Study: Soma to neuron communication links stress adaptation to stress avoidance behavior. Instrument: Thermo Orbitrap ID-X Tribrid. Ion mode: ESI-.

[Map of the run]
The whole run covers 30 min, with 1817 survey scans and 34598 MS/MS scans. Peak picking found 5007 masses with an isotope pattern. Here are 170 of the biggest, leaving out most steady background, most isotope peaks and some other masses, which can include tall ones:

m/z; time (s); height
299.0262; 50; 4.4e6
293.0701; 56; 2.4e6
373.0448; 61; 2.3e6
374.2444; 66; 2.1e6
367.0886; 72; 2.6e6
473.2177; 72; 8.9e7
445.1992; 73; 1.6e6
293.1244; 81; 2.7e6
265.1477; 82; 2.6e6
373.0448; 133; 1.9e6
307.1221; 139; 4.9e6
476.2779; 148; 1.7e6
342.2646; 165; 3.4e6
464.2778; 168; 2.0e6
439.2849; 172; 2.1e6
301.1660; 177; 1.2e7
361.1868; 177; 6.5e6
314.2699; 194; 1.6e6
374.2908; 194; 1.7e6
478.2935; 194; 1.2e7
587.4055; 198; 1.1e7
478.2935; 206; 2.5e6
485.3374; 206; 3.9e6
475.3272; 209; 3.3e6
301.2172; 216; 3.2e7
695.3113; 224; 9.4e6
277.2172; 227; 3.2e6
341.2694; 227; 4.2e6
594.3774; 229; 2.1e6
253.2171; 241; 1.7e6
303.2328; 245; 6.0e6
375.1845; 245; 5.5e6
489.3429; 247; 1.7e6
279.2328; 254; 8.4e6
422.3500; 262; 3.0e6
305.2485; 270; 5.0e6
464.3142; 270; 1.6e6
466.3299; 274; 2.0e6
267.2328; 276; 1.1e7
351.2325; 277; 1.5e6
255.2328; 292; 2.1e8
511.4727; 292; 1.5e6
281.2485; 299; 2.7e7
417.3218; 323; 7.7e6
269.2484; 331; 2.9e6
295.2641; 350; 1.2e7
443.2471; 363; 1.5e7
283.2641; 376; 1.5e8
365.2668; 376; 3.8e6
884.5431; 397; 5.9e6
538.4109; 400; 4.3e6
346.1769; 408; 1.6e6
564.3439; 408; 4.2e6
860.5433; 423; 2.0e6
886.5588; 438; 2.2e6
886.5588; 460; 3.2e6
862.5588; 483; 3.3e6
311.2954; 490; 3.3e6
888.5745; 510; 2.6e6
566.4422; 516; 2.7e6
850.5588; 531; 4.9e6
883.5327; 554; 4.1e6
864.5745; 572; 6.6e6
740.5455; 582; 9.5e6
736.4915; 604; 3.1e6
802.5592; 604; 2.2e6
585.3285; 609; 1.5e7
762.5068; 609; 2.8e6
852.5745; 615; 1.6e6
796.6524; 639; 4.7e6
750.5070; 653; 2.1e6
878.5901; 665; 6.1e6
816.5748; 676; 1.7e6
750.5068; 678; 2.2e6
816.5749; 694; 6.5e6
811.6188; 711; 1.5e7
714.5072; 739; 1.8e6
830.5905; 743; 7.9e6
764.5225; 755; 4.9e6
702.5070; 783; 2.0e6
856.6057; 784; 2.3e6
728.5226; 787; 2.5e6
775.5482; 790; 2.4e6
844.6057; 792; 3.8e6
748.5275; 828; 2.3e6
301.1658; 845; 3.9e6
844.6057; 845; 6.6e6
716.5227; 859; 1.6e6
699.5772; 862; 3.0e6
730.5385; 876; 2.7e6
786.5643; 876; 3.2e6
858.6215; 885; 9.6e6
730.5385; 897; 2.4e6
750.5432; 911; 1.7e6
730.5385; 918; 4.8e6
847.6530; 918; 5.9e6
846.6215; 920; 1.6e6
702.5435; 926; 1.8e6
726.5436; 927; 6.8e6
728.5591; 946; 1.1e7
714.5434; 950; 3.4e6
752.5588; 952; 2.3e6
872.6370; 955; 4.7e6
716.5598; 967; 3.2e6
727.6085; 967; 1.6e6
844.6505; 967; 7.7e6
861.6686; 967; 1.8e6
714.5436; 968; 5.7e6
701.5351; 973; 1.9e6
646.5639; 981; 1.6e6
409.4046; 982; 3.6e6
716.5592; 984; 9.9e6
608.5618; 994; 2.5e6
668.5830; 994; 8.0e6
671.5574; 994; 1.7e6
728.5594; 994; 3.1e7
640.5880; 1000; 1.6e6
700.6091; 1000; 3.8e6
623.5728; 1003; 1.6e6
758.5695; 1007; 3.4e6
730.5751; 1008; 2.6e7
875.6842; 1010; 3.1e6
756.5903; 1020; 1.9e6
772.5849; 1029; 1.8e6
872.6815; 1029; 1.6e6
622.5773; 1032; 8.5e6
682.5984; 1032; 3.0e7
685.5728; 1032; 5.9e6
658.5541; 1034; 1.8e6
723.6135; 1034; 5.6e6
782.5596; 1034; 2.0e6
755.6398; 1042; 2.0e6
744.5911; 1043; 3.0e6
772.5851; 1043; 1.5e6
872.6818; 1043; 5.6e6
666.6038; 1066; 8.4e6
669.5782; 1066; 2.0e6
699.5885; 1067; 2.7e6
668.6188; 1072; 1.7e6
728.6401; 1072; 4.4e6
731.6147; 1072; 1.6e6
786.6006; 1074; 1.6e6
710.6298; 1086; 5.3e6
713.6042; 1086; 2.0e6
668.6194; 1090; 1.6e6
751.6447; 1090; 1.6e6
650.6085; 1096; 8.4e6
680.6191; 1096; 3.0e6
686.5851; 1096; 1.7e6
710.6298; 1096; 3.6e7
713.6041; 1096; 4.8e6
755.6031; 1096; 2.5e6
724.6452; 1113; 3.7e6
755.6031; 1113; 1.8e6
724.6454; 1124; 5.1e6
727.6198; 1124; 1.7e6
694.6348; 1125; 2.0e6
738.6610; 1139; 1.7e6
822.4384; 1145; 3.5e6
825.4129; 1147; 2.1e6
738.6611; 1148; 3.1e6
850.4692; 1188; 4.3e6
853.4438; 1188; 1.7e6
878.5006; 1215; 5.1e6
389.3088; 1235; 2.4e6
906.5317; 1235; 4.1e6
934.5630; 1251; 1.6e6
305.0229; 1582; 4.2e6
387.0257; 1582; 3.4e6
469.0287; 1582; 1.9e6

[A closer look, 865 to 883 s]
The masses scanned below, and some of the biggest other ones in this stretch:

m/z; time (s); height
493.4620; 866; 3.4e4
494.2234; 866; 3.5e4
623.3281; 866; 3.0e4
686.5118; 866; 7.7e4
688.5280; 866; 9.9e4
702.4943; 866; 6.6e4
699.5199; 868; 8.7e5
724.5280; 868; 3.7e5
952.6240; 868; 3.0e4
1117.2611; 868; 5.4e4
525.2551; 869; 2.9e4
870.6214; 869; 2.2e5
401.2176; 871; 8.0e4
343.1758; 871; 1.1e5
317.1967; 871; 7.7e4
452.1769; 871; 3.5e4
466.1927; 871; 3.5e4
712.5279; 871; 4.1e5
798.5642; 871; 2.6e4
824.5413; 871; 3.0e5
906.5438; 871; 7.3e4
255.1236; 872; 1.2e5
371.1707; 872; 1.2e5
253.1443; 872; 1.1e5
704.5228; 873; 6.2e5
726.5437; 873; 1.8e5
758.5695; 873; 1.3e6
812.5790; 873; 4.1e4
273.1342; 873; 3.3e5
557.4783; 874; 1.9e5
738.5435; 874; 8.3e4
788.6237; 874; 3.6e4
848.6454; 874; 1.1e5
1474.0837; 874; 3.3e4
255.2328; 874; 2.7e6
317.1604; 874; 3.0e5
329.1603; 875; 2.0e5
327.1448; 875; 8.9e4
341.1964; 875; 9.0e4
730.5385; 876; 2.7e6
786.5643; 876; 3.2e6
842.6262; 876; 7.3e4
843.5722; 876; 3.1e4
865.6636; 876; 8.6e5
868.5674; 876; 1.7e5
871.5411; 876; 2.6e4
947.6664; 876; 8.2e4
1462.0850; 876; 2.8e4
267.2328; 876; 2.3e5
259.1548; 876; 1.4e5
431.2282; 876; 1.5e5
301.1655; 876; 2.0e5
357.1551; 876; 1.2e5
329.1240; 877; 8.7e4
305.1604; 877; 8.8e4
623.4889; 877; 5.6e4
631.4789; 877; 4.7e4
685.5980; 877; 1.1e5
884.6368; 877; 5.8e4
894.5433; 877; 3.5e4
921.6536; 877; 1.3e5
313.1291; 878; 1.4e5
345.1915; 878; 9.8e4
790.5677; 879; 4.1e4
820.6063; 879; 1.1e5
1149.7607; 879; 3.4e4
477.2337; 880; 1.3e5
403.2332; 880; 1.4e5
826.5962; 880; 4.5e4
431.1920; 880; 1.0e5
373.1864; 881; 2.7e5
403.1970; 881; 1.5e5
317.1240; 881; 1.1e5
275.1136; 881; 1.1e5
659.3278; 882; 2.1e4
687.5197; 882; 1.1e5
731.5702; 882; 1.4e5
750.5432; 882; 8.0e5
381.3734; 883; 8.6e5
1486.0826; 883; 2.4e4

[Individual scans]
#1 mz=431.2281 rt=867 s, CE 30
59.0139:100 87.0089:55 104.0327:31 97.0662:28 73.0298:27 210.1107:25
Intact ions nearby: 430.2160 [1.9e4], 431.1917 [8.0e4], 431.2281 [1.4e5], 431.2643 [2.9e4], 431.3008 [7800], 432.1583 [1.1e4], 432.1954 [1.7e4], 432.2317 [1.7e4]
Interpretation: Tentative composition C21H35O9-.
Peaks: 59.0139 C2H3O2-; 73.0298 C3H5O2-; 87.0089 C3H3O3-; 97.0662 C6H9O-

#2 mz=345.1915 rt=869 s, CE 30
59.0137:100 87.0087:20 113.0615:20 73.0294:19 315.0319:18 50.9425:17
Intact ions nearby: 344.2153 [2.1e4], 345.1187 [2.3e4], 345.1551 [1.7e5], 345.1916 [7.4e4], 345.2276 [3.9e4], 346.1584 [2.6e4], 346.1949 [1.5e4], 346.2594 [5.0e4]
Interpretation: Ion formula C17H29O7-; adduct and structure open.
Peaks: 59.0137 C2H3O2-; 73.0294 C3H5O2-; 87.0087 C3H3O3-; 113.0615 C6H9O2-

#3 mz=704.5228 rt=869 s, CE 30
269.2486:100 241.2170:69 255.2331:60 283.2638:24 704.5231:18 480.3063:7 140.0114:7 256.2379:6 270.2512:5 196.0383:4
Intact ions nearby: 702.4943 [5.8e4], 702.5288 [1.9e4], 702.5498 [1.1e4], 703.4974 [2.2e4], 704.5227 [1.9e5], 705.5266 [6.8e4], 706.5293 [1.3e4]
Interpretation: PE 33:0, C38H76NO8P, [M-H]-; phosphatidylethanolamine by its class-specific fragments. Only the total of carbons and double bonds is known.
Peaks: 140.0114 C2H7NO4P-; 196.0383 C5H11NO5P-; 241.2170 C15H29O2-; 255.2331 C16H31O2-; 269.2486 C17H33O2-; 283.2638 C18H35O2-; 704.5231 C38H75NO8P- precursor

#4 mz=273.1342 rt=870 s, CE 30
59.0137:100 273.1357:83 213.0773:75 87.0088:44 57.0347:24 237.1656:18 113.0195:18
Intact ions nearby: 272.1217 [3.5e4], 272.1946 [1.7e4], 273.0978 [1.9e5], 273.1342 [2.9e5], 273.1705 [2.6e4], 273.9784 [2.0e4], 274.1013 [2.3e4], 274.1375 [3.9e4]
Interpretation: Ion formula C13H21O6-; adduct and structure open.
Peaks: 57.0347 C3H5O-; 59.0137 C2H3O2-; 87.0088 C3H3O3- (loss of C10H18O3); 213.0773 C10H13O5- (loss of C3H8O); 273.1357 C13H21O6- precursor

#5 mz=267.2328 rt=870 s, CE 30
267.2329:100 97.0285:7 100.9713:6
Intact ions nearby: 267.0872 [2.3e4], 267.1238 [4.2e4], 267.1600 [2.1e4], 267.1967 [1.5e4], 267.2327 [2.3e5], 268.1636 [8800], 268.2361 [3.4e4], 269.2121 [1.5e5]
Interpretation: Ion formula C17H31O2-; adduct and structure open. May be an in-source fragment.
Peaks: 97.0285 C5H5O2- (loss of C12H26); 267.2329 C17H31O2- precursor

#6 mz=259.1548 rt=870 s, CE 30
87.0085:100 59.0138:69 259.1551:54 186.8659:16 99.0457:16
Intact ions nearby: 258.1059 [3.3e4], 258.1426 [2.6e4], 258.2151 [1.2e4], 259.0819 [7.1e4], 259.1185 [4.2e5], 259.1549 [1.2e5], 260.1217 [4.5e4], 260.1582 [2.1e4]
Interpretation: Ion formula C13H23O5-; adduct and structure open.
Peaks: 59.0138 C2H3O2-; 87.0085 C3H3O3- (loss of C10H20O2); 99.0457 C5H7O2- (loss of C8H16O3); 259.1551 C13H23O5- precursor

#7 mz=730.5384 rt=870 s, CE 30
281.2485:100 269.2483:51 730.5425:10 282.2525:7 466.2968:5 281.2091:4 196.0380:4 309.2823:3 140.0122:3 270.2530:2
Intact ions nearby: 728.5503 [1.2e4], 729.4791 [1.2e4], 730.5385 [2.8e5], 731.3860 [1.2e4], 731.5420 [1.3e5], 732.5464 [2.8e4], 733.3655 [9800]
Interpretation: [M-H]- of PE 17:0_18:1, C40H78NO8P (rule-based lipid annotation).
Peaks: 269.2483 C17H33O2-; 281.2485 C18H33O2-; 730.5425 C40H77NO8P- precursor

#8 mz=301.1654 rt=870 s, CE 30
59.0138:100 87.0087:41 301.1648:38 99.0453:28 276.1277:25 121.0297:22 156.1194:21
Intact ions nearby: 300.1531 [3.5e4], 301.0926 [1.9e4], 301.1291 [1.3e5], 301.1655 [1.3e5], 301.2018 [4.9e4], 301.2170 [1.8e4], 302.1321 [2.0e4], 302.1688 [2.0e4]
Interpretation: Ion formula C15H25O6-; adduct and structure open.
Peaks: 59.0138 C2H3O2-; 87.0087 C3H3O3-; 99.0453 C5H7O2-; 121.0297 C7H5O2-; 301.1648 C15H25O6- precursor

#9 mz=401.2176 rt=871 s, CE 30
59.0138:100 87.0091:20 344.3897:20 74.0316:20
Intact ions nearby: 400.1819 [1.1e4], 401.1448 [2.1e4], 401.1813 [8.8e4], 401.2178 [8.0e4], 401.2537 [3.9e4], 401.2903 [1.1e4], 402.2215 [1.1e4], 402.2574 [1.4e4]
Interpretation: Ion formula C20H33O8-; adduct and structure open.
Peaks: 59.0138 C2H3O2-; 87.0091 C3H3O3-

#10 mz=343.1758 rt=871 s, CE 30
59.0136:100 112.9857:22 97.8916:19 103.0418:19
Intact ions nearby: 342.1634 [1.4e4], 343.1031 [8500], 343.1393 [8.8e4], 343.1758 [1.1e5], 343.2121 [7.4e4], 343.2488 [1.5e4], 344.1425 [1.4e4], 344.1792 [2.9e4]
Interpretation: Ion formula C17H27O7-; adduct and structure open.
Peaks: 59.0136 C2H3O2-

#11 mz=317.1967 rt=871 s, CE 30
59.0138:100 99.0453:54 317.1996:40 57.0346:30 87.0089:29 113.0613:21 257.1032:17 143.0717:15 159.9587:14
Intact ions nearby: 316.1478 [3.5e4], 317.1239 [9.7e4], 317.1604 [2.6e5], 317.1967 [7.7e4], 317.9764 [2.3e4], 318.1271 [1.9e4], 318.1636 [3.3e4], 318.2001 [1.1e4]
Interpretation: Ion formula C16H29O6-; adduct and structure open.
Peaks: 57.0346 C3H5O-; 59.0138 C2H3O2-; 87.0089 C3H3O3-; 99.0453 C5H7O2-; 113.0613 C6H9O2-; 143.0717 C7H11O3- (loss of C9H18O3); 317.1996 C16H29O6- precursor

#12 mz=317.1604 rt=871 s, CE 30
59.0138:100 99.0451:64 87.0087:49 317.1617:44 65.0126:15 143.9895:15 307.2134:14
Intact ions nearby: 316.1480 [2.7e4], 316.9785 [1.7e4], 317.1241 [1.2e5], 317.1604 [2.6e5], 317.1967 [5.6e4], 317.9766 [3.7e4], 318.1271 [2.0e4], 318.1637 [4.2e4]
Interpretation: Ion formula C15H25O7-; adduct and structure open.
Peaks: 59.0138 C2H3O2-; 87.0087 C3H3O3-; 99.0451 C5H7O2-; 317.1617 C15H25O7- precursor

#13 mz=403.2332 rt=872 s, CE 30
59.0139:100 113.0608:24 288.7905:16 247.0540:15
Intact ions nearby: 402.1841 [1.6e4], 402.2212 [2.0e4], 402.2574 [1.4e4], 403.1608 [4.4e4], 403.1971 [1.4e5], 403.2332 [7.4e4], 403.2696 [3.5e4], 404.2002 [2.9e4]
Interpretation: Ion formula C20H35O8-; adduct and structure open.
Peaks: 59.0139 C2H3O2-; 113.0608 C6H9O2-

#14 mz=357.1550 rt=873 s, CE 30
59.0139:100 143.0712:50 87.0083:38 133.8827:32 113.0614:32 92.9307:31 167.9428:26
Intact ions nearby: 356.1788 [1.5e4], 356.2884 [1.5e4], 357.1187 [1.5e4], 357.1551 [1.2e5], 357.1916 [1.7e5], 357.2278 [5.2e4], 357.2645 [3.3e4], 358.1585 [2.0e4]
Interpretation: Ion formula C17H25O8-; adduct and structure open.
Peaks: 59.0139 C2H3O2-; 87.0083 C3H3O3-; 113.0614 C6H9O2-; 143.0712 C7H11O3-

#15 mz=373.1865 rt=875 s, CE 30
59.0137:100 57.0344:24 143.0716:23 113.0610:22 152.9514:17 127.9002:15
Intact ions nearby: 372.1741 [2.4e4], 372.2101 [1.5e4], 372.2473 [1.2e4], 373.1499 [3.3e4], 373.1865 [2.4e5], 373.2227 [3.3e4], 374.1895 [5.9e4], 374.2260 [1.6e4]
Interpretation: Ion formula C18H29O8-; adduct and structure open.
Peaks: 57.0344 C3H5O-; 59.0137 C2H3O2-; 113.0610 C6H9O2-; 143.0716 C7H11O3-

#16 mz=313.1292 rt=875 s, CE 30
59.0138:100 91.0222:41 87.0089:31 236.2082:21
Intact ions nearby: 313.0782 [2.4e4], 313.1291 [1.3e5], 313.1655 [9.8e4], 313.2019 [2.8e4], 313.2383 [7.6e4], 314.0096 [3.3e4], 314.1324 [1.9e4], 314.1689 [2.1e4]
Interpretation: Tentative composition C15H21O7-. This scan alone may not settle the call. The spectrum may be mixed.
Peaks: 59.0138 C2H3O2-; 87.0089 C3H3O3-

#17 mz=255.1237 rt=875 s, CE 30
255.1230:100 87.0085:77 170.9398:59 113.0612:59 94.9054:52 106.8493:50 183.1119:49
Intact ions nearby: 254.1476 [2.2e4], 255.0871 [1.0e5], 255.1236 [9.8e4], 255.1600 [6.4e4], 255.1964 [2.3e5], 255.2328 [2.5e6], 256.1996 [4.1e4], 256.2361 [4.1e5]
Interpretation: Ion formula C13H19O5-; adduct and structure open. This scan alone may not settle the call. The spectrum may be mixed.

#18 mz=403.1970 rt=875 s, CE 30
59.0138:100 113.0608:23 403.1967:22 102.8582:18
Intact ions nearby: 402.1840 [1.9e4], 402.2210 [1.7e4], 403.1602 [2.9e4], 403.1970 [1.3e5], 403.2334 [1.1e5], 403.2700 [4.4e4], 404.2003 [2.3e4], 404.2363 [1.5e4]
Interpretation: Tentative composition C19H31O9-. The spectrum may be mixed.
Peaks: 59.0138 C2H3O2-; 113.0608 C6H9O2-; 403.1967 C19H31O9- precursor

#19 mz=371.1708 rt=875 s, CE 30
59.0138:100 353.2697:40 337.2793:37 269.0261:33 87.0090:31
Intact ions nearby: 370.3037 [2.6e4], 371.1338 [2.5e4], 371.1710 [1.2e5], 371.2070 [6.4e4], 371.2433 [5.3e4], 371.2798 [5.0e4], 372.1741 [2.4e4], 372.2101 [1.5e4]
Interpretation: Tentative composition C18H27O8-. The spectrum may be mixed.
Peaks: 59.0138 C2H3O2-; 87.0090 C3H3O3-

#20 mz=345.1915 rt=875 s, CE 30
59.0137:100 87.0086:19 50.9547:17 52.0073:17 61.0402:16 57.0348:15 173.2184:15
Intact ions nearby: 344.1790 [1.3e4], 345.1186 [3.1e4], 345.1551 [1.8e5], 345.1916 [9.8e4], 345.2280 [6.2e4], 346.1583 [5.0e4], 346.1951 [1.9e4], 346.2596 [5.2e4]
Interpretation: Tentative composition C17H29O7-. The spectrum may be mixed.
Peaks: 57.0348 C3H5O-; 59.0137 C2H3O2-; 87.0086 C3H3O3-

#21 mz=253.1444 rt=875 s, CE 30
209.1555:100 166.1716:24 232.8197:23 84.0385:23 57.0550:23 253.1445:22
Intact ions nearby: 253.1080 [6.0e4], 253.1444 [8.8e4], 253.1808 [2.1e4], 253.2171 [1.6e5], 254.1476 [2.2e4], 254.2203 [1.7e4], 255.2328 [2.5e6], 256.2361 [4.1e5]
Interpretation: Tentative composition C14H21O4-. The spectrum may be mixed.
Peaks: 209.1555 C13H21O2- (loss of CO2); 253.1445 C14H21O4- precursor
Chance of each structure for C14H22O4 [M-H]-: C=C1C(=O)OC(CCCCCCCC)C1C(=O)O 0.26; something else 0.74

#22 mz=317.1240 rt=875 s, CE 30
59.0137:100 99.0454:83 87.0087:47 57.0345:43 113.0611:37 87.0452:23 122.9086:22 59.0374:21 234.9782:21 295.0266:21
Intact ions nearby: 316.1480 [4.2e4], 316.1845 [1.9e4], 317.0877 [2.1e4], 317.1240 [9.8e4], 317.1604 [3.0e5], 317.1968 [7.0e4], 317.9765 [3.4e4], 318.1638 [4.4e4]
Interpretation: Tentative composition C14H21O8-. The spectrum may be mixed.
Peaks: 57.0345 C3H5O-; 59.0137 C2H3O2-; 87.0087 C3H3O3-; 87.0452 C4H7O2-; 99.0454 C5H7O2-; 113.0611 C6H9O2-

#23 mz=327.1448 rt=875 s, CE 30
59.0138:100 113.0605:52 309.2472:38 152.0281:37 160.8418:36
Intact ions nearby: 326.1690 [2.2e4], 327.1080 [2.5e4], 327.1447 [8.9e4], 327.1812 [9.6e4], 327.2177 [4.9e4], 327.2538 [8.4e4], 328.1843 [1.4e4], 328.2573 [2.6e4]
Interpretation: Tentative composition C16H23O7-. This scan alone may not settle the call. The spectrum may be mixed.
Peaks: 59.0138 C2H3O2-; 113.0605 C6H9O2-

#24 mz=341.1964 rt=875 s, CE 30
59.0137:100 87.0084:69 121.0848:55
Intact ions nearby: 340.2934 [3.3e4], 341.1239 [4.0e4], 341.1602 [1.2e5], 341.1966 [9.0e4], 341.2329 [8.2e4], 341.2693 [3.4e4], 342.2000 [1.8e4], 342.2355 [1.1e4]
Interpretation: Ion formula C18H29O6-; adduct and structure open.
Peaks: 59.0137 C2H3O2-; 87.0084 C3H3O3-

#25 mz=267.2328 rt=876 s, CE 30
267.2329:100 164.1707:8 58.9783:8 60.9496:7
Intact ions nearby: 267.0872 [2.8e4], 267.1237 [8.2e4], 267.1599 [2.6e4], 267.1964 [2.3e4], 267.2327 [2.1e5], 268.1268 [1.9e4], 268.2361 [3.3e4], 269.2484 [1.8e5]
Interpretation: Ion formula C17H31O2-; adduct and structure open. This scan alone may not settle the call.

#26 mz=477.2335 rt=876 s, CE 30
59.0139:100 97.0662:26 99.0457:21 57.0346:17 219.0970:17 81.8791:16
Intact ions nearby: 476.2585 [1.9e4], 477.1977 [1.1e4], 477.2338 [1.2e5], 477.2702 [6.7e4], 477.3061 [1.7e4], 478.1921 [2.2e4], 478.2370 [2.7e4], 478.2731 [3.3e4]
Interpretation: Tentative composition C22H37O11-.
Peaks: 57.0346 C3H5O-; 59.0139 C2H3O2-; 97.0662 C6H9O-; 99.0457 C5H7O2-

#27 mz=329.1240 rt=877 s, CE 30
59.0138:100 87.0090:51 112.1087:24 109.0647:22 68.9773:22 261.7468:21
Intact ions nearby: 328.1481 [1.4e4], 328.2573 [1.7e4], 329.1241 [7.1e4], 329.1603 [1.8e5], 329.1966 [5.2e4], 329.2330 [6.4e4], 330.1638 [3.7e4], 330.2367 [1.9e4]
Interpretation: Tentative composition C15H21O8-. The spectrum may be mixed.
Peaks: 59.0138 C2H3O2-; 87.0090 C3H3O3-

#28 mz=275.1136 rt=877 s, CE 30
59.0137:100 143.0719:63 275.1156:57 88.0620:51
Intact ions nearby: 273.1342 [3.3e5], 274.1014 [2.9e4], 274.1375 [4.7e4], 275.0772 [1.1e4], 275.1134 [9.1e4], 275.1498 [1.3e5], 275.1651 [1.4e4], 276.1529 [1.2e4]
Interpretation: Tentative composition C12H19O7-. This scan alone may not settle the call. The spectrum may be mixed.
Peaks: 59.0137 C2H3O2-; 143.0719 C7H11O3- (loss of C5H8O4); 275.1156 C12H19O7- precursor

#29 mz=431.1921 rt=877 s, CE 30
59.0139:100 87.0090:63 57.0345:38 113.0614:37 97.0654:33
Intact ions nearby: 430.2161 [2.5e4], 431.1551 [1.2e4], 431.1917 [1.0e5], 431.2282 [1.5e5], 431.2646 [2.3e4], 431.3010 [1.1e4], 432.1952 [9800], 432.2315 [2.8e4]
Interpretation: Tentative composition C20H31O10-. The spectrum may be mixed.
Peaks: 57.0345 C3H5O-; 59.0139 C2H3O2-; 87.0090 C3H3O3-; 97.0654 C6H9O-; 113.0614 C6H9O2-

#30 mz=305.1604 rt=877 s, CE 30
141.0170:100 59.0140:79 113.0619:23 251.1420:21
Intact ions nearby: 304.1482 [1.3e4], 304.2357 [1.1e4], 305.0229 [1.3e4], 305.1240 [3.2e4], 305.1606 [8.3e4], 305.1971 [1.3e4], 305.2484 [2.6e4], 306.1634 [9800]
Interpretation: Ion formula C14H25O7-; adduct and structure open. This scan alone may not settle the call. The spectrum may be mixed.

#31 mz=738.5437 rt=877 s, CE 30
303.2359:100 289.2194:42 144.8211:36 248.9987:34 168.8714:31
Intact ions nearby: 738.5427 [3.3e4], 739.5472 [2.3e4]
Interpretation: Tentative composition C42H77NO7P-. This scan alone may not settle the call.

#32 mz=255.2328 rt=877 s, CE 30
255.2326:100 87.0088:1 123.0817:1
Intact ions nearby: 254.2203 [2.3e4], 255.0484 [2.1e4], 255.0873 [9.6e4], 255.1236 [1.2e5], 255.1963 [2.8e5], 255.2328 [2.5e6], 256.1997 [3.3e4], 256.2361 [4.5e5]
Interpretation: Tentative composition C16H31O2-. This scan alone may not settle the call.

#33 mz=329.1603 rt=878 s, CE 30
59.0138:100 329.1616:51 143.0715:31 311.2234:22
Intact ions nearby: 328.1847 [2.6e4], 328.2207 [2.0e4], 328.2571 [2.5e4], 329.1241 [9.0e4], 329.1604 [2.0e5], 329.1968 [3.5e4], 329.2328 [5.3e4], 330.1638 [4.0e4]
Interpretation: Tentative composition C16H25O7-. This scan alone may not settle the call.
Peaks: 59.0138 C2H3O2-; 143.0715 C7H11O3- (loss of C9H14O4); 329.1616 C16H25O7- precursor

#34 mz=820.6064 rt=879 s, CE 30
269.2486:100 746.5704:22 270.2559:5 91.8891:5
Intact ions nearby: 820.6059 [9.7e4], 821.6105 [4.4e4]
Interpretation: Ion formula C44H87NO10P-; adduct and structure open.
Peaks: 269.2486 C17H33O2-; 746.5704 C41H81NO8P- (loss of C3H6O2)

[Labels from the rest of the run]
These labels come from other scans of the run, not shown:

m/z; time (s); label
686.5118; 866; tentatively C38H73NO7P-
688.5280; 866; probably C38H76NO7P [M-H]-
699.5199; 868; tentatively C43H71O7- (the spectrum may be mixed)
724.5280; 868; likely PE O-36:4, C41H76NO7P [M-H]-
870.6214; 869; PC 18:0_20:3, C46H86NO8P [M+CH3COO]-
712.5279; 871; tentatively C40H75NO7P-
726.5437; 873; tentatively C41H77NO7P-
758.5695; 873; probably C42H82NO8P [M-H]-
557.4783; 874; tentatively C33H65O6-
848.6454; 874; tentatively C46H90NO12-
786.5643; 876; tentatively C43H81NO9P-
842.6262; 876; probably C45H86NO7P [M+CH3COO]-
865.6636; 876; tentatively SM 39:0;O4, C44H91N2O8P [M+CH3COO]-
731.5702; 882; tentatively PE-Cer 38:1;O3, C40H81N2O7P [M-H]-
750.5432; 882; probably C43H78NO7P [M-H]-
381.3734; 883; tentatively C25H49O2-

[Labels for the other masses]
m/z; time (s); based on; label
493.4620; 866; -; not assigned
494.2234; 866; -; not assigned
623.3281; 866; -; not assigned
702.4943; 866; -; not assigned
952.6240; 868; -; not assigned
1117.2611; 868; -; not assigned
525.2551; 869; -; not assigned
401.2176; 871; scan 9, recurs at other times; C20H33O8- (perhaps background, or a peak's tail)
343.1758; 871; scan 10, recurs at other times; C17H27O7- (perhaps background, or a peak's tail)
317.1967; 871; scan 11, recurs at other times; C16H29O6- (perhaps background, or a peak's tail)
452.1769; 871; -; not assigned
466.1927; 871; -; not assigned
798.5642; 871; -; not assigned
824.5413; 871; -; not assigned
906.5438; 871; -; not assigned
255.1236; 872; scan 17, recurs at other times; probably C13H19O5- (the spectrum may be mixed) (perhaps background, or a peak's tail)
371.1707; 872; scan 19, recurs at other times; tentatively C18H27O8- (the spectrum may be mixed) (perhaps background, or a peak's tail)
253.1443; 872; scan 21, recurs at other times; tentatively C14H21O4- (the spectrum may be mixed) (perhaps background, or a peak's tail)
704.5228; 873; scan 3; PE 33:0, C38H76NO8P [M-H]-
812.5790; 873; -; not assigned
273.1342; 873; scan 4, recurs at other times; C13H21O6- (perhaps background, or a peak's tail)
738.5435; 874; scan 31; tentatively C42H77NO7P-
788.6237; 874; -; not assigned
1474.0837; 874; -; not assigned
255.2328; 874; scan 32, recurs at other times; tentatively C16H31O2- (perhaps background, or a peak's tail)
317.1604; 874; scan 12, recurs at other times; C15H25O7- (perhaps background, or a peak's tail)
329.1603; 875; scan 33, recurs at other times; tentatively C16H25O7- (perhaps background, or a peak's tail)
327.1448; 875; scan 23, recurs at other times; tentatively C16H23O7- (the spectrum may be mixed) (perhaps background, or a peak's tail)
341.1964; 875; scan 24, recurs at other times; C18H29O6- (perhaps background, or a peak's tail)
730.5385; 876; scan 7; PE 17:0_18:1, C40H78NO8P [M-H]-
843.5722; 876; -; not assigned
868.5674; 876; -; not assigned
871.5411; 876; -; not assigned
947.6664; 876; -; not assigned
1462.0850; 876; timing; probably [2M-H]- of the molecule that gives 730.5385 (PE 17:0_18:1)
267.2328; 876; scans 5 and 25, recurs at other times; probably C17H31O2- (perhaps background, or a peak's tail)
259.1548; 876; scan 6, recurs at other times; C13H23O5- (perhaps background, or a peak's tail)
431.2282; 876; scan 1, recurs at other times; tentatively C21H35O9- (perhaps background, or a peak's tail)
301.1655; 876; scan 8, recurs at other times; C15H25O6- (perhaps background, or a peak's tail)
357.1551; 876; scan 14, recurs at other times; C17H25O8- (perhaps background, or a peak's tail)
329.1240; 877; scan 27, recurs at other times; tentatively C15H21O8- (the spectrum may be mixed) (perhaps background, or a peak's tail)
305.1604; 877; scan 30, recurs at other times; probably C14H25O7- (the spectrum may be mixed) (perhaps background, or a peak's tail)
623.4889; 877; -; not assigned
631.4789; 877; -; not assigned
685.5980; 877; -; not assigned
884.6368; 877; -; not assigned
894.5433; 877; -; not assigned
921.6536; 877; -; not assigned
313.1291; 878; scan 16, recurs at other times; tentatively C15H21O7- (the spectrum may be mixed) (perhaps background, or a peak's tail)
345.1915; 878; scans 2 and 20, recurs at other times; C17H29O7- (perhaps background, or a peak's tail)
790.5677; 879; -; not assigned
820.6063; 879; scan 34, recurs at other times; C44H87NO10P- (perhaps background, or a peak's tail)
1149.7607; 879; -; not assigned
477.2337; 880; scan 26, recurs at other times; tentatively C22H37O11- (perhaps background, or a peak's tail)
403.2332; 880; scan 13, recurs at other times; C20H35O8- (perhaps background, or a peak's tail)
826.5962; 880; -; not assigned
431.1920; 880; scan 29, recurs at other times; tentatively C20H31O10- (the spectrum may be mixed) (perhaps background, or a peak's tail)
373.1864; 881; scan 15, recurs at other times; C18H29O8- (perhaps background, or a peak's tail)
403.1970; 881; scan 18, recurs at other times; tentatively C19H31O9- (the spectrum may be mixed) (perhaps background, or a peak's tail)
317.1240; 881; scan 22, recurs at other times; tentatively C14H21O8- (the spectrum may be mixed) (perhaps background, or a peak's tail)
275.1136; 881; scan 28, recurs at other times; tentatively C12H19O7- (the spectrum may be mixed) (perhaps background, or a peak's tail)
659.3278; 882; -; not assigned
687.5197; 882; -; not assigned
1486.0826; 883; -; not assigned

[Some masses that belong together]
- At 876 s, 2 masses probably come from one molecule, PE 17:0_18:1 (C40H78NO8P): 730.5385 [M-H]- and 1462.0850 [2M-H]-.